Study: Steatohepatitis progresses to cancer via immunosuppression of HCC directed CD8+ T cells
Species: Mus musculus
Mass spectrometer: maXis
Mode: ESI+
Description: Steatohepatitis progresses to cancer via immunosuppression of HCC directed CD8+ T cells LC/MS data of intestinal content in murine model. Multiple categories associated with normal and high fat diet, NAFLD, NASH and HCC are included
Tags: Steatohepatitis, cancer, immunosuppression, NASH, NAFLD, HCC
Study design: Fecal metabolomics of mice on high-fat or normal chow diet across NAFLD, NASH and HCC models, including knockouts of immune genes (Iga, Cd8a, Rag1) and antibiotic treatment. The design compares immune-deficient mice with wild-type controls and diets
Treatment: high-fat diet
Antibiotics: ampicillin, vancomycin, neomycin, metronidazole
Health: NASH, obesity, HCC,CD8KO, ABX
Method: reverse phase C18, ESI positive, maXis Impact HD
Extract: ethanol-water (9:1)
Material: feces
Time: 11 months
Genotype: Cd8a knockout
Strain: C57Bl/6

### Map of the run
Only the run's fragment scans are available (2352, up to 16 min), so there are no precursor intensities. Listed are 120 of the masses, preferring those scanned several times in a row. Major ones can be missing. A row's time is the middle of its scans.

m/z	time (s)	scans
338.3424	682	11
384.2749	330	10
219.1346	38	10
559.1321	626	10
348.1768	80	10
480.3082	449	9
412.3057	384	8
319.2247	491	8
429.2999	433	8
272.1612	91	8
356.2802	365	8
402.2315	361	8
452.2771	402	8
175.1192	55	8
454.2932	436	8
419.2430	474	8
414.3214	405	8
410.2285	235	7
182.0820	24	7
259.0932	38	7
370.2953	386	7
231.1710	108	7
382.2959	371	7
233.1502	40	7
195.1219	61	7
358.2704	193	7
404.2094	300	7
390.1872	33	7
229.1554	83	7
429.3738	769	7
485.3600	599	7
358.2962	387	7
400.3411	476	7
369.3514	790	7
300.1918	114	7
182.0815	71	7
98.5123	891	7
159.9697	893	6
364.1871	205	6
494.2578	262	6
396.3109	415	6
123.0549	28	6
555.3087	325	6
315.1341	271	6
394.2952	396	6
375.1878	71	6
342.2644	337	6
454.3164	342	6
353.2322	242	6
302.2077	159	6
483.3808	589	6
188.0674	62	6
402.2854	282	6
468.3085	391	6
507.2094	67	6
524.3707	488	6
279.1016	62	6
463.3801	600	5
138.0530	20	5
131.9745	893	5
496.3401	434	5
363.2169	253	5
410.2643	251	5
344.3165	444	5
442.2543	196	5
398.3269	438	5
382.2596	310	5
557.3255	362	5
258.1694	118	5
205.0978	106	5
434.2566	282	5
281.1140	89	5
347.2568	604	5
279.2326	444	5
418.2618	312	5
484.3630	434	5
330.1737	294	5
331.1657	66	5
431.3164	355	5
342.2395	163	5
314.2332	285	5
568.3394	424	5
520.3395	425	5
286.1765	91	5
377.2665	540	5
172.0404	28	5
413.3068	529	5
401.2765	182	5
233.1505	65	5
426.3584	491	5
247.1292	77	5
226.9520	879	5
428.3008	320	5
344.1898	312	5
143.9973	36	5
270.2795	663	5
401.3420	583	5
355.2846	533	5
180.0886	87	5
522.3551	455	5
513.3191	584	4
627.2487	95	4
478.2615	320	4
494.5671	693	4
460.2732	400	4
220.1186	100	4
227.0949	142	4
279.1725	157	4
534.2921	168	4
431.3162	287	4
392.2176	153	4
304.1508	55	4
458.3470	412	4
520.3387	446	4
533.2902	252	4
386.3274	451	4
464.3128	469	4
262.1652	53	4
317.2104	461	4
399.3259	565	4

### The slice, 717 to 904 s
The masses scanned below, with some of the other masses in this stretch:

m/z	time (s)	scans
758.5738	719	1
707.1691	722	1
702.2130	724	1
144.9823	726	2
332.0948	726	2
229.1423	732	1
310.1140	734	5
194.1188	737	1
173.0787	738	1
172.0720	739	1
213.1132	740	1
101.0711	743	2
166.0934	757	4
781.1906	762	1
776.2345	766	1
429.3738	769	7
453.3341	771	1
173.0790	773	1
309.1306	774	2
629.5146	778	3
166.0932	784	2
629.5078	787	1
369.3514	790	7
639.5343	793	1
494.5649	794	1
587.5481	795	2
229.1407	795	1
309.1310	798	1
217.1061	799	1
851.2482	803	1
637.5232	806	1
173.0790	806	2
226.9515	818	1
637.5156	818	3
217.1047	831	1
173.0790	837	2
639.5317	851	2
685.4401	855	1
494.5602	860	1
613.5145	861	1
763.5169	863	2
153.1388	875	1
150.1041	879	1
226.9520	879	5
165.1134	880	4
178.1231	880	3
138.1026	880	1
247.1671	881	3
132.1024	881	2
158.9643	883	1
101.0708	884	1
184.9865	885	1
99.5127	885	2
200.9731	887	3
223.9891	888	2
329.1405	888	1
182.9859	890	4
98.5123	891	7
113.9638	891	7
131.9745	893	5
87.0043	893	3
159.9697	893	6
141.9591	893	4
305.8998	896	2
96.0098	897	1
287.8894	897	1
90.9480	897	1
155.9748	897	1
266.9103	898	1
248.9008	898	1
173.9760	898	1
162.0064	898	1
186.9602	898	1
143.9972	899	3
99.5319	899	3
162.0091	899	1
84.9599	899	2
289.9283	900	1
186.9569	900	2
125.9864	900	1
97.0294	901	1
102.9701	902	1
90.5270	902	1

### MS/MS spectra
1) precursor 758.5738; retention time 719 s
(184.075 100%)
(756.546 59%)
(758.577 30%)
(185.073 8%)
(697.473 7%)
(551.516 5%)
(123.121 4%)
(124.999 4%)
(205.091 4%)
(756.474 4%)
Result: Likely formula C42H80NO8P ([M+H]+, ion C42H81NO8P+). (p = 0.91).
Peak assignments: 124.999 C2H6O4P+; 551.516 C39H67O+; 758.577 C42H81NO8P+ (precursor)

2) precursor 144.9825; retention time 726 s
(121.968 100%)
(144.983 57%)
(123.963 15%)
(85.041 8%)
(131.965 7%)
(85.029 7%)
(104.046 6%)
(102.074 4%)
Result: Tentative composition C5H2N2NaS+. A better scan would help confirm this. Much of the strong signal is not assigned to this ion.

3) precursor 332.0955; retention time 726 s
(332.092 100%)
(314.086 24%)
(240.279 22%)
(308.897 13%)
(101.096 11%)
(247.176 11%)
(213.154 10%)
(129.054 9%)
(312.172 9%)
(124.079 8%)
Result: The ion is C11H19NNaO9+. A better scan would help confirm this.

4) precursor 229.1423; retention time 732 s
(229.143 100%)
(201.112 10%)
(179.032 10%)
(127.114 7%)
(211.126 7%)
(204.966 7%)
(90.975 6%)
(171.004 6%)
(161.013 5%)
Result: Tentative composition C12H21O4+. Possibly formed in the source.

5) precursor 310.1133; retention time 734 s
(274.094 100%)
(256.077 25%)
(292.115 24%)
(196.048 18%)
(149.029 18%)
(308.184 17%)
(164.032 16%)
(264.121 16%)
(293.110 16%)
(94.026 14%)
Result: Likely N-acetylneuraminate, CC(=O)NC1C(O)CC(O)(C(=O)O)OC1C(O)C(O)CO or a close isomer (C11H19NO9, [M+H]+). A better scan would help confirm this. (p = 0.83).
Structure candidates for C11H19NO9 [M+H]+, most likely first: N-acetylneuraminate, CC(=O)NC1C(O)CC(O)(C(=O)O)OC1C(O)C(O)CO (0.29); CC(=O)NC1C(O)CC2(OC1C(O)C(O)CO)OC2(O)O (0.23); CC(=O)NC(C(O)C(O)CO)C1OC(O)(C(=O)O)CC1O (0.17); CC(=O)NC1C(O)CC(O)(C(=O)O)OC(C(O)CO)C1O (0.04); none of these (0.27)
Peak assignments: 274.094 C11H16NO7+ loss of 2 H2O

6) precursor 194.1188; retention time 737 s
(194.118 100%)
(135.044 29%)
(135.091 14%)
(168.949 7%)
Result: Tentative composition C11H16NO2+. (p = 0.61).
Peak assignments: 135.044 C8H7O2+ loss of C3H9N; 194.118 C11H16NO2+ (precursor)

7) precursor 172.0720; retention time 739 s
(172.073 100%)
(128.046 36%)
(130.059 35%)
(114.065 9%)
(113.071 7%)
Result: [M+H]+ of C6H9N3O3: Metronidazole, Cc1ncc([N+](=O)[O-])n1CCO. (p = 0.96).
Structure candidates for C6H9N3O3 [M+H]+, most likely first: Metronidazole, Cc1ncc([N+](=O)[O-])n1CCO (0.96); none of these (0.04)
Peak assignments: 113.071 C5H9N2O+ loss of CHNO2; 114.065 C4H8N3O+ loss of C2H2O2; 128.046 C4H6N3O2+ loss of C2H4O; 172.073 C6H10N3O3+ (precursor)

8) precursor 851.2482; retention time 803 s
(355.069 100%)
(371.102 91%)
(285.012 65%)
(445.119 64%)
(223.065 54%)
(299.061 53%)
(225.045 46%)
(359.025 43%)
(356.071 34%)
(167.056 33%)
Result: Reads as siloxane background ion. (p = 0.95)

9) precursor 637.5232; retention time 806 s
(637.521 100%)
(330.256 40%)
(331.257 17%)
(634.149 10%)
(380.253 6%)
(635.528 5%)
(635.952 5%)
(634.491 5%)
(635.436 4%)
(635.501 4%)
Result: Tentative composition C40H70NaO4+. Another ion of the same compound would help confirm this. (p = 0.53)

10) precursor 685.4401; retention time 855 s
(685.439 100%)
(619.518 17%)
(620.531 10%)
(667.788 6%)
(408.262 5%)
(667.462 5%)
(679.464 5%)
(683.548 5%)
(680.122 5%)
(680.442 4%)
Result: Tentative composition C42H63NaO4P+. Another ion of the same compound would help confirm this.

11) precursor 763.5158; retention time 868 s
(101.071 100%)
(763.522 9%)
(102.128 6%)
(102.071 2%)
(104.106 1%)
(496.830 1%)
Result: Fragments with one fitting formula: 102.128 C6H16N+, 101.071 C4H9N2O+. No confident formula. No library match.

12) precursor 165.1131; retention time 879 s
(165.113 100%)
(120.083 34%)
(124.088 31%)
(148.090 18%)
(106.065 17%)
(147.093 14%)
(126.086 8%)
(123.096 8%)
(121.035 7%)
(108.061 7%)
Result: The ion is C8H13N4+. A better scan would help confirm this.

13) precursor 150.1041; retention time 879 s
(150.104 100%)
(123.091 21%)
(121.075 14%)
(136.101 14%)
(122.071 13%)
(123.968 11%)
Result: Tentative composition C8H12N3+. A better scan would help confirm this. (p = 0.56).
Peak assignments: 121.075 C7H9N2+ loss of CH3N; 122.071 C6H8N3+ loss of C2H4; 123.091 C7H11N2+ loss of HCN; 150.104 C8H12N3+ (precursor)

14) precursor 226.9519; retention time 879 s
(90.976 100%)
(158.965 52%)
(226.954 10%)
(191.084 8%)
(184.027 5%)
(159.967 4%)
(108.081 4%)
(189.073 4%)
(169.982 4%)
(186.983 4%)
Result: Reads as salt cluster ion. A better scan would help confirm this. (p = 0.95)

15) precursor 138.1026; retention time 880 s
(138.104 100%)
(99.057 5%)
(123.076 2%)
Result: Tentative composition C7H12N3+. A better scan would help confirm this.

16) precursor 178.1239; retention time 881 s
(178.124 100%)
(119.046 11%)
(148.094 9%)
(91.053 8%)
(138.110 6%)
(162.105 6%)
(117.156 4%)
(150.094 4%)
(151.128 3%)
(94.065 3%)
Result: Tentative composition C11H16NO+. A better scan would help confirm this.

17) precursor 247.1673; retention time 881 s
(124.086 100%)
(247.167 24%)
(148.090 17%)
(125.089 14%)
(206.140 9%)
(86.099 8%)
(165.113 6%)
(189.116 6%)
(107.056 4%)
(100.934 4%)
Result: The ion is C12H19N6+. A better scan would help confirm this. (p = 0.97).
Peak assignments: 124.086 C6H10N3+; 165.113 C8H13N4+ loss of C4H6N2; 206.140 C10H16N5+ loss of C2H3N; 247.167 C12H19N6+ (precursor)

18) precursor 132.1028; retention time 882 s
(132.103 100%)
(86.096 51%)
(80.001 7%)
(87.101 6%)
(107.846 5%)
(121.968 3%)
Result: [M+H]+ of C6H13NO2; a weak lead is Leucine, CC(C)CC(N)C(=O)O or something close to it. (p = 0.67). Likely class: Carboxylic acids and derivatives. A better scan would help confirm this.
Peak assignments: 86.096 C5H12N+ loss of CH2O2; 132.103 C6H14NO2+ (precursor)

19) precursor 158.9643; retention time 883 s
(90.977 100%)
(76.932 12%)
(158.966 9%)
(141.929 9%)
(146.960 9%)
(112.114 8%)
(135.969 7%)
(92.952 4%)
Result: Reads as salt cluster ion. A better scan would help confirm this. (p = 0.77)

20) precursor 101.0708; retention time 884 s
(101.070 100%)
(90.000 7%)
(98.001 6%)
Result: Tentative composition C4H9N2O+. A better scan would help confirm this.

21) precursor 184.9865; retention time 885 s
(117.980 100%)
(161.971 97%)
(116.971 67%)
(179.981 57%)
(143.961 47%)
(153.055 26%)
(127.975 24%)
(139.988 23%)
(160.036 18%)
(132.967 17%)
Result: Reads as inorganic or metal-containing ion. (p = 0.80)

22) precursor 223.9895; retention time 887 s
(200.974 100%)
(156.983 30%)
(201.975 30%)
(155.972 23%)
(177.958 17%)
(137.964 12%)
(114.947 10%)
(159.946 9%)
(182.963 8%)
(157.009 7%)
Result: Reads as inorganic or metal-containing ion. (p = 0.80)

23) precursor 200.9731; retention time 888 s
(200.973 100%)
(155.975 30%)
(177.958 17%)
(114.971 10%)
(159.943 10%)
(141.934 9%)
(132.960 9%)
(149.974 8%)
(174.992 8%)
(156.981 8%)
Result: Reads as inorganic or metal-containing ion. A better scan would help confirm this. (p = 0.78)

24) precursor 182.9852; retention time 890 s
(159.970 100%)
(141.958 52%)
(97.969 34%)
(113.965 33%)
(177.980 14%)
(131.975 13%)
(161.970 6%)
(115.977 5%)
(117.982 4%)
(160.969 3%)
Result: Reads as inorganic or metal-containing ion. (p = 0.80)

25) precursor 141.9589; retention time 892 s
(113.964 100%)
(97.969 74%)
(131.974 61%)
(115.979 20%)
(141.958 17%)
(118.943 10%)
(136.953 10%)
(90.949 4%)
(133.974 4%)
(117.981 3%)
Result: Reads as inorganic or metal-containing ion. (p = 0.80)

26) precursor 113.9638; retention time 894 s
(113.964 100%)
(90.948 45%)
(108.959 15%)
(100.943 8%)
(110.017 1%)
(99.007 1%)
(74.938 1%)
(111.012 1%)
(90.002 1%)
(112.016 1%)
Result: Likely iron adduct ion: FeC2H4NO+. (p = 0.96)

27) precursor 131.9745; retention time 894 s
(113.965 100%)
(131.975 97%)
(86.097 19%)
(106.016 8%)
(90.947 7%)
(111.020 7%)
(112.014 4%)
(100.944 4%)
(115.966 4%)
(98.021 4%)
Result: Reads as inorganic or metal-containing ion. (p = 0.80)

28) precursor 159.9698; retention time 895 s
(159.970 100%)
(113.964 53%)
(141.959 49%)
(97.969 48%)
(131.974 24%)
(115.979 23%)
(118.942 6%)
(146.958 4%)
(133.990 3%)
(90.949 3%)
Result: Reads as inorganic or metal-containing ion. (p = 0.80)

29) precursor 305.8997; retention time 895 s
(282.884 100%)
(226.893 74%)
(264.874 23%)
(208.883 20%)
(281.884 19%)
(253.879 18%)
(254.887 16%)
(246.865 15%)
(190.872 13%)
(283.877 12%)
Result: Reads as inorganic or metal-containing ion. A better scan would help confirm this. (p = 0.75)

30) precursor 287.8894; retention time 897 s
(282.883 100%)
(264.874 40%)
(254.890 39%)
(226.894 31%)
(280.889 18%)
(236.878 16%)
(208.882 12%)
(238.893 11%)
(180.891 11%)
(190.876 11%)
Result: Reads as inorganic or metal-containing ion. (p = 0.80)

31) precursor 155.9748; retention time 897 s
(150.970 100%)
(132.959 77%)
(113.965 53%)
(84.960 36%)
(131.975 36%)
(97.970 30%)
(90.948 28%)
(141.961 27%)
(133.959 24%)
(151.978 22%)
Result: Reads as inorganic or metal-containing ion. A better scan would help confirm this. (p = 0.78)

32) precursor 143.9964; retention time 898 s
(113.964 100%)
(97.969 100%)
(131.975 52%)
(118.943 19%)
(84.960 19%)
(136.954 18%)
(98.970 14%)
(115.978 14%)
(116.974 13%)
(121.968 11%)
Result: Reads as inorganic or metal-containing ion. (p = 0.80)

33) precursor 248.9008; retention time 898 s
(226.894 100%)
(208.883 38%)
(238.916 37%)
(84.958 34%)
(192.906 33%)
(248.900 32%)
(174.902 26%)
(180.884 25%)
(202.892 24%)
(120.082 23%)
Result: Neutral losses: C2H2O3 to 174.902. No confident formula. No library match.

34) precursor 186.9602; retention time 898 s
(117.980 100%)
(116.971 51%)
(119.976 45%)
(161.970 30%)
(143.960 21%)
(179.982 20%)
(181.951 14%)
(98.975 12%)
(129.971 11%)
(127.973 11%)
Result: Reads as inorganic or metal-containing ion. (p = 0.80)

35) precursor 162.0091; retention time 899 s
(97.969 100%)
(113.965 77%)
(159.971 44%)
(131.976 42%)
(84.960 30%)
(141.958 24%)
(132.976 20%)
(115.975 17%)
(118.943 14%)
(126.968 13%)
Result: Reads as inorganic or metal-containing ion. A better scan would help confirm this. (p = 0.76)

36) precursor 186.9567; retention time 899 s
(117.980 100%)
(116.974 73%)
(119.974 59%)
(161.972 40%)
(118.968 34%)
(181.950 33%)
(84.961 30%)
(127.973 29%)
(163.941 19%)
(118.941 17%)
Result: Reads as inorganic or metal-containing ion. (p = 0.80)

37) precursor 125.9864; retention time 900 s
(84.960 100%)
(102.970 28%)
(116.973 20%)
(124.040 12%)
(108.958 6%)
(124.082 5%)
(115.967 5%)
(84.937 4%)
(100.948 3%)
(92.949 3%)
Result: Reads as inorganic or metal-containing ion. (p = 0.80)

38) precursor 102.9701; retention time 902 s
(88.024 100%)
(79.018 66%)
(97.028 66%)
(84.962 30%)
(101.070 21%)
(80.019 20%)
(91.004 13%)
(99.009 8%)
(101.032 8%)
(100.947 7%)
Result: No confident formula. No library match.

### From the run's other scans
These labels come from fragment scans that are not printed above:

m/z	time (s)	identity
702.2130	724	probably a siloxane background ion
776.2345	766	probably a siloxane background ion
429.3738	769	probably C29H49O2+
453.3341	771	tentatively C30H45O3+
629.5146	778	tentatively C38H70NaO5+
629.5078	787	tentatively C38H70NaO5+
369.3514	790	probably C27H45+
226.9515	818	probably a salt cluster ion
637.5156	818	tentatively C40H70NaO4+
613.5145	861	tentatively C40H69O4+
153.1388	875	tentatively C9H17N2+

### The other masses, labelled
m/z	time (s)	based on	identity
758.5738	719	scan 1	probably C42H80NO8P [M+H]+
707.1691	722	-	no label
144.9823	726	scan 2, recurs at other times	tentatively C5H2N2NaS+ (the spectrum may be mixed) (perhaps background, or a peak's tail)
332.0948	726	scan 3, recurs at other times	probably C11H19NNaO9+ (perhaps background, or a peak's tail)
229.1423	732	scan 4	tentatively C12H21O4+
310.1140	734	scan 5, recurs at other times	likely N-acetylneuraminate or an isomer, C11H19NO9 [M+H]+ (perhaps background, or a peak's tail)
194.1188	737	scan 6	tentatively C11H16NO2+
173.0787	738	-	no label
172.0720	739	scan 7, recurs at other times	Metronidazole, C6H9N3O3 [M+H]+ (perhaps background, or a peak's tail)
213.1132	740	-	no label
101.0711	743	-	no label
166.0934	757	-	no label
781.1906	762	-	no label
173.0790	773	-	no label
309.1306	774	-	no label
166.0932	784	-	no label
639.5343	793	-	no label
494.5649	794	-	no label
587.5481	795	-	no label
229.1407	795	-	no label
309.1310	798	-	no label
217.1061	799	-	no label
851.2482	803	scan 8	probably a siloxane background ion
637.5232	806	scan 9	tentatively C40H70NaO4+
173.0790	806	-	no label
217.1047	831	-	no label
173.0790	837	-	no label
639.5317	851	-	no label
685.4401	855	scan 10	tentatively C42H63NaO4P+
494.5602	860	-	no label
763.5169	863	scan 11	no label
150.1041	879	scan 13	tentatively C8H12N3+
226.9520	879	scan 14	probably a salt cluster ion
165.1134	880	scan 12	probably C8H13N4+
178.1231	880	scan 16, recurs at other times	tentatively C11H16NO+ (perhaps background, or a peak's tail)
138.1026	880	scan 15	tentatively C7H12N3+
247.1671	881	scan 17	probably C12H19N6+
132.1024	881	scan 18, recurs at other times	tentatively Leucine or an isomer, C6H13NO2 [M+H]+ (perhaps background, or a peak's tail)
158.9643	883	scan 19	probably a salt cluster ion
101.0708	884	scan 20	tentatively C4H9N2O+
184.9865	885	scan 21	probably an inorganic or metal-containing ion
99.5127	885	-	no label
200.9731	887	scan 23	probably an inorganic or metal-containing ion
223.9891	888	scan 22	probably an inorganic or metal-containing ion
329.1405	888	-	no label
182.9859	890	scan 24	probably an inorganic or metal-containing ion
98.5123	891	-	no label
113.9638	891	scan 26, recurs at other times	probably an iron adduct ion (perhaps background, or a peak's tail)
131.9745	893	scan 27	probably an inorganic or metal-containing ion
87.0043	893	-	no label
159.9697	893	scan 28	probably an inorganic or metal-containing ion
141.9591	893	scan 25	probably an inorganic or metal-containing ion
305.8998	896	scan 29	probably an inorganic or metal-containing ion
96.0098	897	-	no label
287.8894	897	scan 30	probably an inorganic or metal-containing ion
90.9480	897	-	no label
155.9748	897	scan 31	probably an inorganic or metal-containing ion
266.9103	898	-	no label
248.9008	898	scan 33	no label
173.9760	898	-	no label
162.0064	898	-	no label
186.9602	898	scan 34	probably an inorganic or metal-containing ion
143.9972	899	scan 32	probably an inorganic or metal-containing ion
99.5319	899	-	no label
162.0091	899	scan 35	probably an inorganic or metal-containing ion
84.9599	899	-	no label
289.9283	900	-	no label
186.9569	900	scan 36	probably an inorganic or metal-containing ion
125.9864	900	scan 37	probably an inorganic or metal-containing ion
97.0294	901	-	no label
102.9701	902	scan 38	no label
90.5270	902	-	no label